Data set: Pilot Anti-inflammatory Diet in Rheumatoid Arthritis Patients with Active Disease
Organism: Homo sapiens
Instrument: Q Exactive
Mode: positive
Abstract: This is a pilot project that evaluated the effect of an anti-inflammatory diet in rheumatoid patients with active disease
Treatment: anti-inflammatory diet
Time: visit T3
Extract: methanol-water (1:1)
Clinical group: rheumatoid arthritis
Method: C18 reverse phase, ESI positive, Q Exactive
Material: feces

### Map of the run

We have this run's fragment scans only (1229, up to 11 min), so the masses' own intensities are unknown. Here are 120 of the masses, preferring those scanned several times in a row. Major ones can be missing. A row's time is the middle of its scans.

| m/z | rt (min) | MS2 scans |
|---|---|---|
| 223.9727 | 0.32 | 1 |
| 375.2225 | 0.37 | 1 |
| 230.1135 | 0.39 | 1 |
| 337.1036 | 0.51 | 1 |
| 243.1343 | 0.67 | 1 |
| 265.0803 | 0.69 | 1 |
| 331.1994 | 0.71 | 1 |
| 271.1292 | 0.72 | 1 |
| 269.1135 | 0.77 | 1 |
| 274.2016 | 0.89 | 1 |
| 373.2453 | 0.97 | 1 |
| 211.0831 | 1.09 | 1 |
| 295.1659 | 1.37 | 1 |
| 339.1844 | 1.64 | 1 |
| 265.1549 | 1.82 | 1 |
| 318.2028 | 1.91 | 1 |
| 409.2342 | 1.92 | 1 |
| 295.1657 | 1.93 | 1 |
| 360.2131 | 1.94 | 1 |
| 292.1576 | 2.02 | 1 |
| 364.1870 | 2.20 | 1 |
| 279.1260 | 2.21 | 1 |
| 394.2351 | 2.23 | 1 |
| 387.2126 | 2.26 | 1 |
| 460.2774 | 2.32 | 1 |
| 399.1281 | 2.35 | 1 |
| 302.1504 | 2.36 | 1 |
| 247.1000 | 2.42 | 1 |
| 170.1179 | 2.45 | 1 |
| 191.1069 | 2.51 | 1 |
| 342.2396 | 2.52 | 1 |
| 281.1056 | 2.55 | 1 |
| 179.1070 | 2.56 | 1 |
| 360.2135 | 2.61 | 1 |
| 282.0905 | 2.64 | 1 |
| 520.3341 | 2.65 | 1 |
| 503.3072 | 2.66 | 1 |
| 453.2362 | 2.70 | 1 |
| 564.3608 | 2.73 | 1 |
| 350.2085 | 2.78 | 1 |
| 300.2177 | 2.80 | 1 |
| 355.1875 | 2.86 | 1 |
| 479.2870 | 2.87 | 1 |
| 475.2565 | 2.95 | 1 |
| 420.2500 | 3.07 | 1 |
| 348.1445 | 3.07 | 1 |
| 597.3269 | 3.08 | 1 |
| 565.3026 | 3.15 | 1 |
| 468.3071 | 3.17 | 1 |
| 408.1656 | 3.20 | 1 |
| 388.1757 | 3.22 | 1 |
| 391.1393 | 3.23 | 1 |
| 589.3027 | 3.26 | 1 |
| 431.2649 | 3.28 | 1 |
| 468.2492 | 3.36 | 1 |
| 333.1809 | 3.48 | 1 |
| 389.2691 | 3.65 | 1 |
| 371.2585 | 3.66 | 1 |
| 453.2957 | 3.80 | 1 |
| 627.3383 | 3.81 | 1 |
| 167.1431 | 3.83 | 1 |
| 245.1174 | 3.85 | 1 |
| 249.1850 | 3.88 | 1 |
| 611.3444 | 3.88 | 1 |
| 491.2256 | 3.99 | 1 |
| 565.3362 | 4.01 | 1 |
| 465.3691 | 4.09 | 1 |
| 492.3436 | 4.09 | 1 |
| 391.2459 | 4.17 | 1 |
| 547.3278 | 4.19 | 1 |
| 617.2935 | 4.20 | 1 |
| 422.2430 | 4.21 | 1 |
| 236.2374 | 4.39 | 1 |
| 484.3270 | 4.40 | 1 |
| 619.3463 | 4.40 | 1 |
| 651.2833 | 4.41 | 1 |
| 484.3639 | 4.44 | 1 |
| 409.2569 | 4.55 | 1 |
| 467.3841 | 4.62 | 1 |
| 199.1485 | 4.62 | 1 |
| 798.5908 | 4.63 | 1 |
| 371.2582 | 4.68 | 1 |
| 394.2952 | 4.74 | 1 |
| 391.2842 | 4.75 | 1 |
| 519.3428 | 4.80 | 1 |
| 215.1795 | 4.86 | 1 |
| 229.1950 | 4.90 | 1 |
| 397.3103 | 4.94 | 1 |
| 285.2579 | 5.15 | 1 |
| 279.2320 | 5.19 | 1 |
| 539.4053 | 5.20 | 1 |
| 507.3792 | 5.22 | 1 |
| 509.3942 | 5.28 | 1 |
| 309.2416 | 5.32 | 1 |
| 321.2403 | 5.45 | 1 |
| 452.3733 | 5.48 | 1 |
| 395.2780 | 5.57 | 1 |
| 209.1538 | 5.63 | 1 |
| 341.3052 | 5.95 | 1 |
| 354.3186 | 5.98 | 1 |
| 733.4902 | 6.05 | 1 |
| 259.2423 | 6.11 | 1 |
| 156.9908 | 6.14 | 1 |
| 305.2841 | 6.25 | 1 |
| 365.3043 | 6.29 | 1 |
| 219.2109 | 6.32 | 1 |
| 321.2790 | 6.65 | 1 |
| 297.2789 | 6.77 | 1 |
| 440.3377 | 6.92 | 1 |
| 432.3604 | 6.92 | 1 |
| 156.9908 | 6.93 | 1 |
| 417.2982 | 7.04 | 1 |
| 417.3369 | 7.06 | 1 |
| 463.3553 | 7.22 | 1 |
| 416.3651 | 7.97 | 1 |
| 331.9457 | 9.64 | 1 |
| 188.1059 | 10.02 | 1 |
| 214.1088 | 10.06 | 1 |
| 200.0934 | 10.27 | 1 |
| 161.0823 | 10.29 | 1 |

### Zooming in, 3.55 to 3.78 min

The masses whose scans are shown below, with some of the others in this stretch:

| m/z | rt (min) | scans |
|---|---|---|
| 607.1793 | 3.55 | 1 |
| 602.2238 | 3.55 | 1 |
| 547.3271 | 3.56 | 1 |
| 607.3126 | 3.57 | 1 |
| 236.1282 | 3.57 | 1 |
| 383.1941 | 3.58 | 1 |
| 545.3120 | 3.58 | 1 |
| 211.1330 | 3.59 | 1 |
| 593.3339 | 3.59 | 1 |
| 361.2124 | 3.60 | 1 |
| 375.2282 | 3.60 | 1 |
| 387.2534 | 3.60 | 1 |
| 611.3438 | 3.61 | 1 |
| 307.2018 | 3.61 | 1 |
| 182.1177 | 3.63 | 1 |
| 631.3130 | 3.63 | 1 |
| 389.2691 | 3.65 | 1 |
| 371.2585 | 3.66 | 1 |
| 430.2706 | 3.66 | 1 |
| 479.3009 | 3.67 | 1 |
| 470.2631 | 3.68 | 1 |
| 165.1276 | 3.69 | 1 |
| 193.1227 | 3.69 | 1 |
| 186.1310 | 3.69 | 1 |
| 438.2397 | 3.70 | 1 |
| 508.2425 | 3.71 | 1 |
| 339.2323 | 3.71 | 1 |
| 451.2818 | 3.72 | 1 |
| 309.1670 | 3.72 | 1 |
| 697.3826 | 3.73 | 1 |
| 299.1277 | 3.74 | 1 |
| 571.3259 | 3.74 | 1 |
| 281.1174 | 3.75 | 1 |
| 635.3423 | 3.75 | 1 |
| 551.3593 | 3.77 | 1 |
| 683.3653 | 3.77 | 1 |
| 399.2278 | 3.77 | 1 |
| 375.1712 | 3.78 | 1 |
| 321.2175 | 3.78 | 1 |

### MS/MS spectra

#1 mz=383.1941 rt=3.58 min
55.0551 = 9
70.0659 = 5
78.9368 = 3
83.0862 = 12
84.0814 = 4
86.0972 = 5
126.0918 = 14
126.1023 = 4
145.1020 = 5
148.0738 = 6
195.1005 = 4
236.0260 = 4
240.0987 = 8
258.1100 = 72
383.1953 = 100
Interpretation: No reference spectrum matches. Formula: undetermined. Low-mass fragments fit 145.1020 C11H13+, 126.0918 C7H12NO+, 86.0972 C5H12N+, 84.0814 C5H10N+, 83.0862 C6H11+, 70.0659 C4H8N+.

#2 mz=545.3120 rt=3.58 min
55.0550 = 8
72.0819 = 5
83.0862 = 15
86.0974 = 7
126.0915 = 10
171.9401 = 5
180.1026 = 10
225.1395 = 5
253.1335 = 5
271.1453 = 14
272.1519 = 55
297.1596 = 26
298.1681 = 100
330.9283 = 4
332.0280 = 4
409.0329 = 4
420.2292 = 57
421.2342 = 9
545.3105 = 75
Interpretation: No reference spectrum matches. Formula: undetermined. Low-mass fragments fit 126.0915 C7H12NO+, 83.0862 C6H11+, 55.0550 C4H7+.

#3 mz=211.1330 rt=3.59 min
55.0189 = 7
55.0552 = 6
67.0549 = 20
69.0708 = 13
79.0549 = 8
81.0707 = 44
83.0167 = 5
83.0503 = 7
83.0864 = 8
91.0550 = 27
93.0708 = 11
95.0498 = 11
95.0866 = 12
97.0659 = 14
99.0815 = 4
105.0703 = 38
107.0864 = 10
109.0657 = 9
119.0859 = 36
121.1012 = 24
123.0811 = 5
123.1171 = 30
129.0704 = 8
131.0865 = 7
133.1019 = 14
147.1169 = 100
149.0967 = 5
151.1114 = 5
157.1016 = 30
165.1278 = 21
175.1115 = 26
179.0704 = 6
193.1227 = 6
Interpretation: Tentatively the lipid FA 12:2;O2 (C12H20O4, [M+H-H2O]+).
Peak assignments: 193.1227 C12H17O2+ (loss of H2O); 175.1115 C12H15O+ (loss of 2 H2O); 165.1278 C11H17O+ (loss of CH2O2); 157.1016 C12H13+ (loss of 3 H2O); 151.1114 C10H15O+ (loss of C2H4O2); 149.0967 C10H13O+ (loss of C2H6O2); 147.1169 C11H15+ (loss of CH2O2 + H2O); 133.1019 C10H13+ (loss of C2H6O3); 131.0865 C10H11+; 129.0704 C10H9+; 123.1171 C9H15+ (loss of C3H4O3); 123.0811 C8H11O+ (loss of C4H8O2); 121.1012 C9H13+ (loss of C3H6O3); 119.0859 C9H11+ (loss of C3H8O3); 109.0657 C7H9O+; 107.0864 C8H11+; 105.0703 C8H9+; 99.0815 C6H11O+; 97.0659 C6H9O+; 95.0866 C7H11+; 95.0498 C6H7O+; 93.0708 C7H9+; 91.0550 C7H7+; 83.0864 C6H11+; 83.0503 C5H7O+; 81.0707 C6H9+; 79.0549 C6H7+; 69.0708 C5H9+; 67.0549 C5H7+; 55.0552 C4H7+; 55.0189 C3H3O+

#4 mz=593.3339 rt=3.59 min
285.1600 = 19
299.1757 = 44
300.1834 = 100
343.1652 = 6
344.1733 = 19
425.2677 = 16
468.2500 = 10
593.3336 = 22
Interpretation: Tentative composition C33H45N4O6+.
Candidates for C33H44N4O6 [M+H]+, with the chance of each: CCC1=C(C)C(Cc2[nH]c(C=C3N=C(CC4NC(=O)C(C)C4CC)C(C)=C3CCC(=O)O)c(CCC(=O)O)c2C)NC1=O (in silico): 17%; none of these: 83%
Peak assignments: 593.3336 precursor; 468.2500 C26H34N3O5+; 425.2677 C25H35N3O3+•; 344.1733 C19H24N2O4+•; 343.1652 C19H23N2O4+; 300.1834 C18H24N2O2+•; 299.1757 C18H23N2O2+; 285.1600 C17H21N2O2+

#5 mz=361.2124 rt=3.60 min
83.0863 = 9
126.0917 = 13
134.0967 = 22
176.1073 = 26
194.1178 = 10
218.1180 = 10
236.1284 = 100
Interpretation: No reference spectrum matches. Formula candidates: C20H29N2O4+, score 0.87. Top candidate: [M+H]+ of C20H28N2O4. Under C20H29N2O4+: fragments: 236.1284 C13H18NO3+, 218.1180 C13H16NO2+, 194.1178 C11H16NO2+, 176.1073 C11H14NO+, 134.0967 C9H12N+, 126.0917 C7H12NO+, 83.0863 C6H11+.

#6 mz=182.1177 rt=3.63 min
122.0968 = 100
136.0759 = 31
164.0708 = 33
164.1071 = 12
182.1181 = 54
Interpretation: C10H16NO2+; most likely C10H15NO2 as [M+H]+. No structure assigned.
Peak assignments: 182.1181 precursor; 164.1071 C10H14NO+ (loss of H2O); 136.0759 C8H10NO+ (loss of C2H6O); 122.0968 C8H12N+ (loss of C2H4O2)

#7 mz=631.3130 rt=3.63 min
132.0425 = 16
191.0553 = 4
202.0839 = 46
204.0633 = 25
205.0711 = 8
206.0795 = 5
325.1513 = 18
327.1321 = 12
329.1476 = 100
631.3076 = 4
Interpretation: Tentative composition C33H44N4NaO7+.
Candidates for C33H44N4O7 [M+Na]+, with the chance of each: CCC1=C(C)C(Cc2[nH]c(Cc3[nH]c(CC4NC(=O)C(C)=C4CCO)c(C)c3CCC(=O)O)c(CCC(=O)O)c2C)NC1=O: 25%; none of these: 75%
Peak assignments: 631.3076 precursor; 325.1513 C14H21N4O5+; 206.0795 C9H13NNaO3+; 204.0633 C9H11NNaO3+; 132.0425 C6H7NNaO+

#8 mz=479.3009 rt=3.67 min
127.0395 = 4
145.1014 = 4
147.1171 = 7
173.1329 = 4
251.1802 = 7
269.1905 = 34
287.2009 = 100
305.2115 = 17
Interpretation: C27H43O7+; most likely C27H42O7 as [M+H]+. No structure assigned. Likely class: Steroids and steroid derivatives.
Peak assignments: 305.2115 C19H29O3+; 287.2009 C19H27O2+; 269.1905 C19H25O+; 251.1802 C19H23+; 173.1329 C13H17+; 147.1171 C11H15+; 145.1014 C11H13+; 127.0395 C6H7O3+

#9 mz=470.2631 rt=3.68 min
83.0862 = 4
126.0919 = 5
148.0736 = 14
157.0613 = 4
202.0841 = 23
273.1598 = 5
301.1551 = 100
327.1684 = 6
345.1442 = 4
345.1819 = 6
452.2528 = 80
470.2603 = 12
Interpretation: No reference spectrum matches. Formula candidates: C24H37N3NaO5+, score 0.59. Top candidate: [M+Na]+ of C24H37N3O5. Under C24H37N3NaO5+: assigned ions: 452.2528 C24H35N3NaO4+, 345.1819 C19H25N2O4+, 345.1442 C16H22N2NaO5+, 327.1684 C17H24N2NaO3+, 301.1551 C17H21N2O3+, 273.1598 C16H21N2O2+, 202.0841 C10H13NNaO2+, 157.0613 C6H9N2O3+, 148.0736 C7H11NNaO+, 126.0919 C7H12NO+, 83.0862 C6H11+. Mass differences fit H2O to 452.2528.

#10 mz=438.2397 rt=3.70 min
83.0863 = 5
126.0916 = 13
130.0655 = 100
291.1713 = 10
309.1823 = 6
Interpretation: C25H32N3O4+; most likely C25H31N3O4 as [M+H]+. No structure assigned.
Peak assignments: 309.1823 C16H25N2O4+; 291.1713 C16H23N2O3+; 130.0655 C9H8N+; 126.0916 C7H12NO+; 83.0863 C6H11+

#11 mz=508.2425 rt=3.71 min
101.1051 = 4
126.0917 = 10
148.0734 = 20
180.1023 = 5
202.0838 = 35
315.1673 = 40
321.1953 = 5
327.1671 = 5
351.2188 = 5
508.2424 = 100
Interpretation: C26H35N3NaO6+; most likely C26H35N3O6 as [M+Na]+. No structure assigned. Another ion of the same compound would help confirm this.
Peak assignments: 508.2424 precursor; 351.2188 C20H31O5+; 321.1953 C19H26N2NaO+; 180.1023 C10H14NO2+; 148.0734 C7H11NNaO+; 126.0917 C7H12NO+

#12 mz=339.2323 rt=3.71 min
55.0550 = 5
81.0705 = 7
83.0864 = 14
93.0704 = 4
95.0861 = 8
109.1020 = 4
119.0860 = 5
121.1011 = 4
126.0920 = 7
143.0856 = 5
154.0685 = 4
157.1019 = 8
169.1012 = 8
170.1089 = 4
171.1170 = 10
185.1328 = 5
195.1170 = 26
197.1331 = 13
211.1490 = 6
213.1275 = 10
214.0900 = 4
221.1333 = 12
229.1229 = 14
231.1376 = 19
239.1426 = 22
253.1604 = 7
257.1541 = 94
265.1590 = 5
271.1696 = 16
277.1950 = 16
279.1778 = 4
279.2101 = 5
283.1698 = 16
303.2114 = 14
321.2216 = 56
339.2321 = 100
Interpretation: Tentative composition C23H31O2+.
Peak assignments: 339.2321 precursor; 321.2216 C23H29O+ (loss of H2O); 303.2114 C23H27+ (loss of 2 H2O); 283.1698 C19H23O2+ (loss of C4H8); 277.1950 C21H25+ (loss of C2H6O2); 271.1696 C18H23O2+ (loss of C5H8); 265.1590 C19H21O+ (loss of C4H10O); 257.1541 C17H21O2+ (loss of C6H10); 253.1604 C18H21O+ (loss of C5H10O); 229.1229 C15H17O2+; 221.1333 C17H17+; 213.1275 C15H17O+; 211.1490 C16H19+; 197.1331 C15H17+; 195.1170 C15H15+; 185.1328 C14H17+; 171.1170 C13H15+; 169.1012 C13H13+; 157.1019 C12H13+; 143.0856 C11H11+; 121.1011 C9H13+; 119.0860 C9H11+; 109.1020 C8H13+; 95.0861 C7H11+; 93.0704 C7H9+; 83.0864 C6H11+; 81.0705 C6H9+; 55.0550 C4H7+

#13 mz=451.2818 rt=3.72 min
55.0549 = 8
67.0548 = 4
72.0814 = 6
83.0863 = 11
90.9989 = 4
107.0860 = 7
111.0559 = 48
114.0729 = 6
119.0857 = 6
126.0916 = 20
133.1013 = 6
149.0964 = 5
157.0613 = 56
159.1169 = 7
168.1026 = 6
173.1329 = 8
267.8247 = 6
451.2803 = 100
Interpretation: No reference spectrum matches. Formula candidates: C24H39N2O6+, score 0.16. Low-mass fragments fit 173.1329 C13H17+, 159.1169 C12H15+, 157.0613 C6H9N2O3+, 149.0964 C10H13O+, 133.1013 C10H13+, 126.0916 C7H12NO+, 119.0857 C9H11+, 111.0559 C5H7N2O+, 107.0860 C8H11+, 83.0863 C6H11+, 72.0814 C4H10N+, 67.0548 C5H7+, 55.0549 C4H7+.

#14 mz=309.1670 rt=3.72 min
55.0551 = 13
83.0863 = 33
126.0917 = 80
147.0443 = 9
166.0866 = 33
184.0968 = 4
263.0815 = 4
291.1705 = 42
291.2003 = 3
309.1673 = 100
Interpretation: Tentative composition C15H26NaO5+. The call may need more than this one scan. Some main peaks are unassigned, so the spectrum may be mixed.

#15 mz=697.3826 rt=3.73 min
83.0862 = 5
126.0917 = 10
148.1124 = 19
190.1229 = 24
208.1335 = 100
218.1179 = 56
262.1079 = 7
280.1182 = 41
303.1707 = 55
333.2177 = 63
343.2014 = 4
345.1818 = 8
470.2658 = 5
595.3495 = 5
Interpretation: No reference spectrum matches. Formula: undetermined. Low-mass fragments fit 148.1124 C10H14N+, 126.0917 C7H12NO+, 83.0862 C6H11+.

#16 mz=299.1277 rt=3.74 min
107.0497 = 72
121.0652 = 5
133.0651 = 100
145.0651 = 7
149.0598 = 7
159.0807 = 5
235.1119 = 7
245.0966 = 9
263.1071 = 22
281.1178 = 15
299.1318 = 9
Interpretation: C18H18O4, seen as [M+H]+. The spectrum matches Enterolactone, O=C1OCC(Cc2cccc(O)c2)C1Cc1cccc(O)c1 (MSI level 2).
Peak assignments: 299.1318 precursor; 281.1178 C18H17O3+ (loss of H2O); 263.1071 C18H15O2+ (loss of 2 H2O); 245.0966 C18H13O+ (loss of 3 H2O); 235.1119 C17H15O+ (loss of CH2O2 + H2O); 159.0807 C11H11O+; 149.0598 C9H9O2+; 145.0651 C10H9O+; 133.0651 C9H9O+; 121.0652 C8H9O+; 107.0497 C7H7O+ from *Cc1cccc(O)c1

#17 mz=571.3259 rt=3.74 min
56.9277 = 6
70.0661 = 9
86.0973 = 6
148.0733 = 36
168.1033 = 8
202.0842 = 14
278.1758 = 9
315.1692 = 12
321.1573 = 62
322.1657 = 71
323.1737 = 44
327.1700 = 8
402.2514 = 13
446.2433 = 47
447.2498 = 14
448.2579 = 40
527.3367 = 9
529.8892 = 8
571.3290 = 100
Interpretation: Tentative composition C32H44N4NaO4+.
Peak assignments: 571.3290 precursor; 527.3367 C31H44N4NaO2+ (loss of CO2); 448.2579 C25H35N3NaO3+; 447.2498 C25H34N3NaO3+•; 446.2433 C25H33N3NaO3+; 402.2514 C24H33N3NaO+; 327.1700 C17H24N2NaO3+; 323.1737 C18H24N2NaO2+; 315.1692 C16H24N2NaO3+; 278.1758 C16H24NO3+; 202.0842 C10H13NNaO2+; 168.1033 C9H14NO2+; 148.0733 C7H11NNaO+; 86.0973 C5H12N+; 70.0661 C4H8N+

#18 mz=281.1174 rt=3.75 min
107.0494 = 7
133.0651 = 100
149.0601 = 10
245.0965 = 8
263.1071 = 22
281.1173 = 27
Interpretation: Comes out with scan 16, and together they fit one molecule, C18H18O4, as [M+H]+ there and [M+H-H2O]+ here. So this ion is probably C18H17O3+.
Peak assignments: 281.1173 precursor; 263.1071 C18H15O2+ (loss of H2O); 245.0965 C18H13O+ (loss of 2 H2O); 149.0601 C9H9O2+; 133.0651 C9H9O+; 107.0494 C7H7O+

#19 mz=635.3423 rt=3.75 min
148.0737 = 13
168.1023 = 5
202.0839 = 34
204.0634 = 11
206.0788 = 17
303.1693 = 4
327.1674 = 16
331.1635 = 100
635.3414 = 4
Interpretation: Tentative composition C33H48N4NaO7+. This scan alone may not settle the call.
Peak assignments: 635.3414 precursor; 327.1674 C14H23N4O5+; 303.1693 C15H24N2NaO3+; 206.0788 C9H13NNaO3+; 204.0634 C9H11NNaO3+; 202.0839 C10H13NNaO2+; 168.1023 C9H14NO2+; 148.0737 C7H11NNaO+

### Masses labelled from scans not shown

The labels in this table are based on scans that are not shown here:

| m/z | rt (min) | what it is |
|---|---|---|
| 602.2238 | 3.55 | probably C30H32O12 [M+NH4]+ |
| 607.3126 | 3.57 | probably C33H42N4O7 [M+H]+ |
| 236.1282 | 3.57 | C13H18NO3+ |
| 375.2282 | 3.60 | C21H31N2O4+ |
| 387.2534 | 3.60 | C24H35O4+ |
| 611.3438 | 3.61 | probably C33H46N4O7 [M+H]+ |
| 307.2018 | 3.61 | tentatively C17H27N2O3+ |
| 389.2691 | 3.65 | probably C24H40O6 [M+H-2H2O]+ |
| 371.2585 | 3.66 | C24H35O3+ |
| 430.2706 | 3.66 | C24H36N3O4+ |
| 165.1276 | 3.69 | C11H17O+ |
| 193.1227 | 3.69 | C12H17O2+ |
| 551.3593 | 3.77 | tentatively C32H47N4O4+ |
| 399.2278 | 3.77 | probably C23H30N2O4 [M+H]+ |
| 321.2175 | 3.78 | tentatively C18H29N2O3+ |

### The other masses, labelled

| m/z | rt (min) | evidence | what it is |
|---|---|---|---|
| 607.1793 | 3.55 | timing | probably [M+Na]+ of the molecule that gives 602.2238 (C30H32O12) |
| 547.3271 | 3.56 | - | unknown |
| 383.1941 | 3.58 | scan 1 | unknown |
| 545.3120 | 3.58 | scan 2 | unknown |
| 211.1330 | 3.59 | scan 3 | tentatively FA 12:2;O2, C12H20O4 [M+H-H2O]+ |
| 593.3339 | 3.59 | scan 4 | tentatively C33H45N4O6+ |
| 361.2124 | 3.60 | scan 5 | unknown |
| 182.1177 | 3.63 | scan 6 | probably C10H15NO2 [M+H]+ |
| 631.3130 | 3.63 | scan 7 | tentatively C33H44N4NaO7+ |
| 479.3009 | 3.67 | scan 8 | probably C27H42O7 [M+H]+ |
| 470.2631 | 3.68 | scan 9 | unknown |
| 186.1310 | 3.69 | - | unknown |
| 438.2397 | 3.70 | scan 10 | probably C25H31N3O4 [M+H]+ |
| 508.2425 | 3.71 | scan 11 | probably C26H35N3O6 [M+Na]+ |
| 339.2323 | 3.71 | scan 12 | tentatively C23H31O2+ |
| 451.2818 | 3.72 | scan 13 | unknown |
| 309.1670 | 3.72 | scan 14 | tentatively C15H26NaO5+ (the spectrum may be mixed) |
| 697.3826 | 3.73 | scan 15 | unknown |
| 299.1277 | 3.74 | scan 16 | putatively Enterolactone, C18H18O4 [M+H]+ |
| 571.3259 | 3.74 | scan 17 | tentatively C32H44N4NaO4+ |
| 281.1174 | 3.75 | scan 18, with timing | probably [M+H-H2O]+ of the molecule that gives 299.1277 (putatively Enterolactone) |
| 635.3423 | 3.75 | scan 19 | tentatively C33H48N4NaO7+ |
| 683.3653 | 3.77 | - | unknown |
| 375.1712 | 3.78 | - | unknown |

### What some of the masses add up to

- At 3.55 min, 2 masses probably come from one molecule, C30H32O12: 602.2238 [M+NH4]+ and 607.1793 [M+Na]+.
- At 3.74 min, 2 masses probably come from one molecule, putatively Enterolactone (C18H18O4): 299.1277 [M+H]+ and 281.1174 [M+H-H2O]+.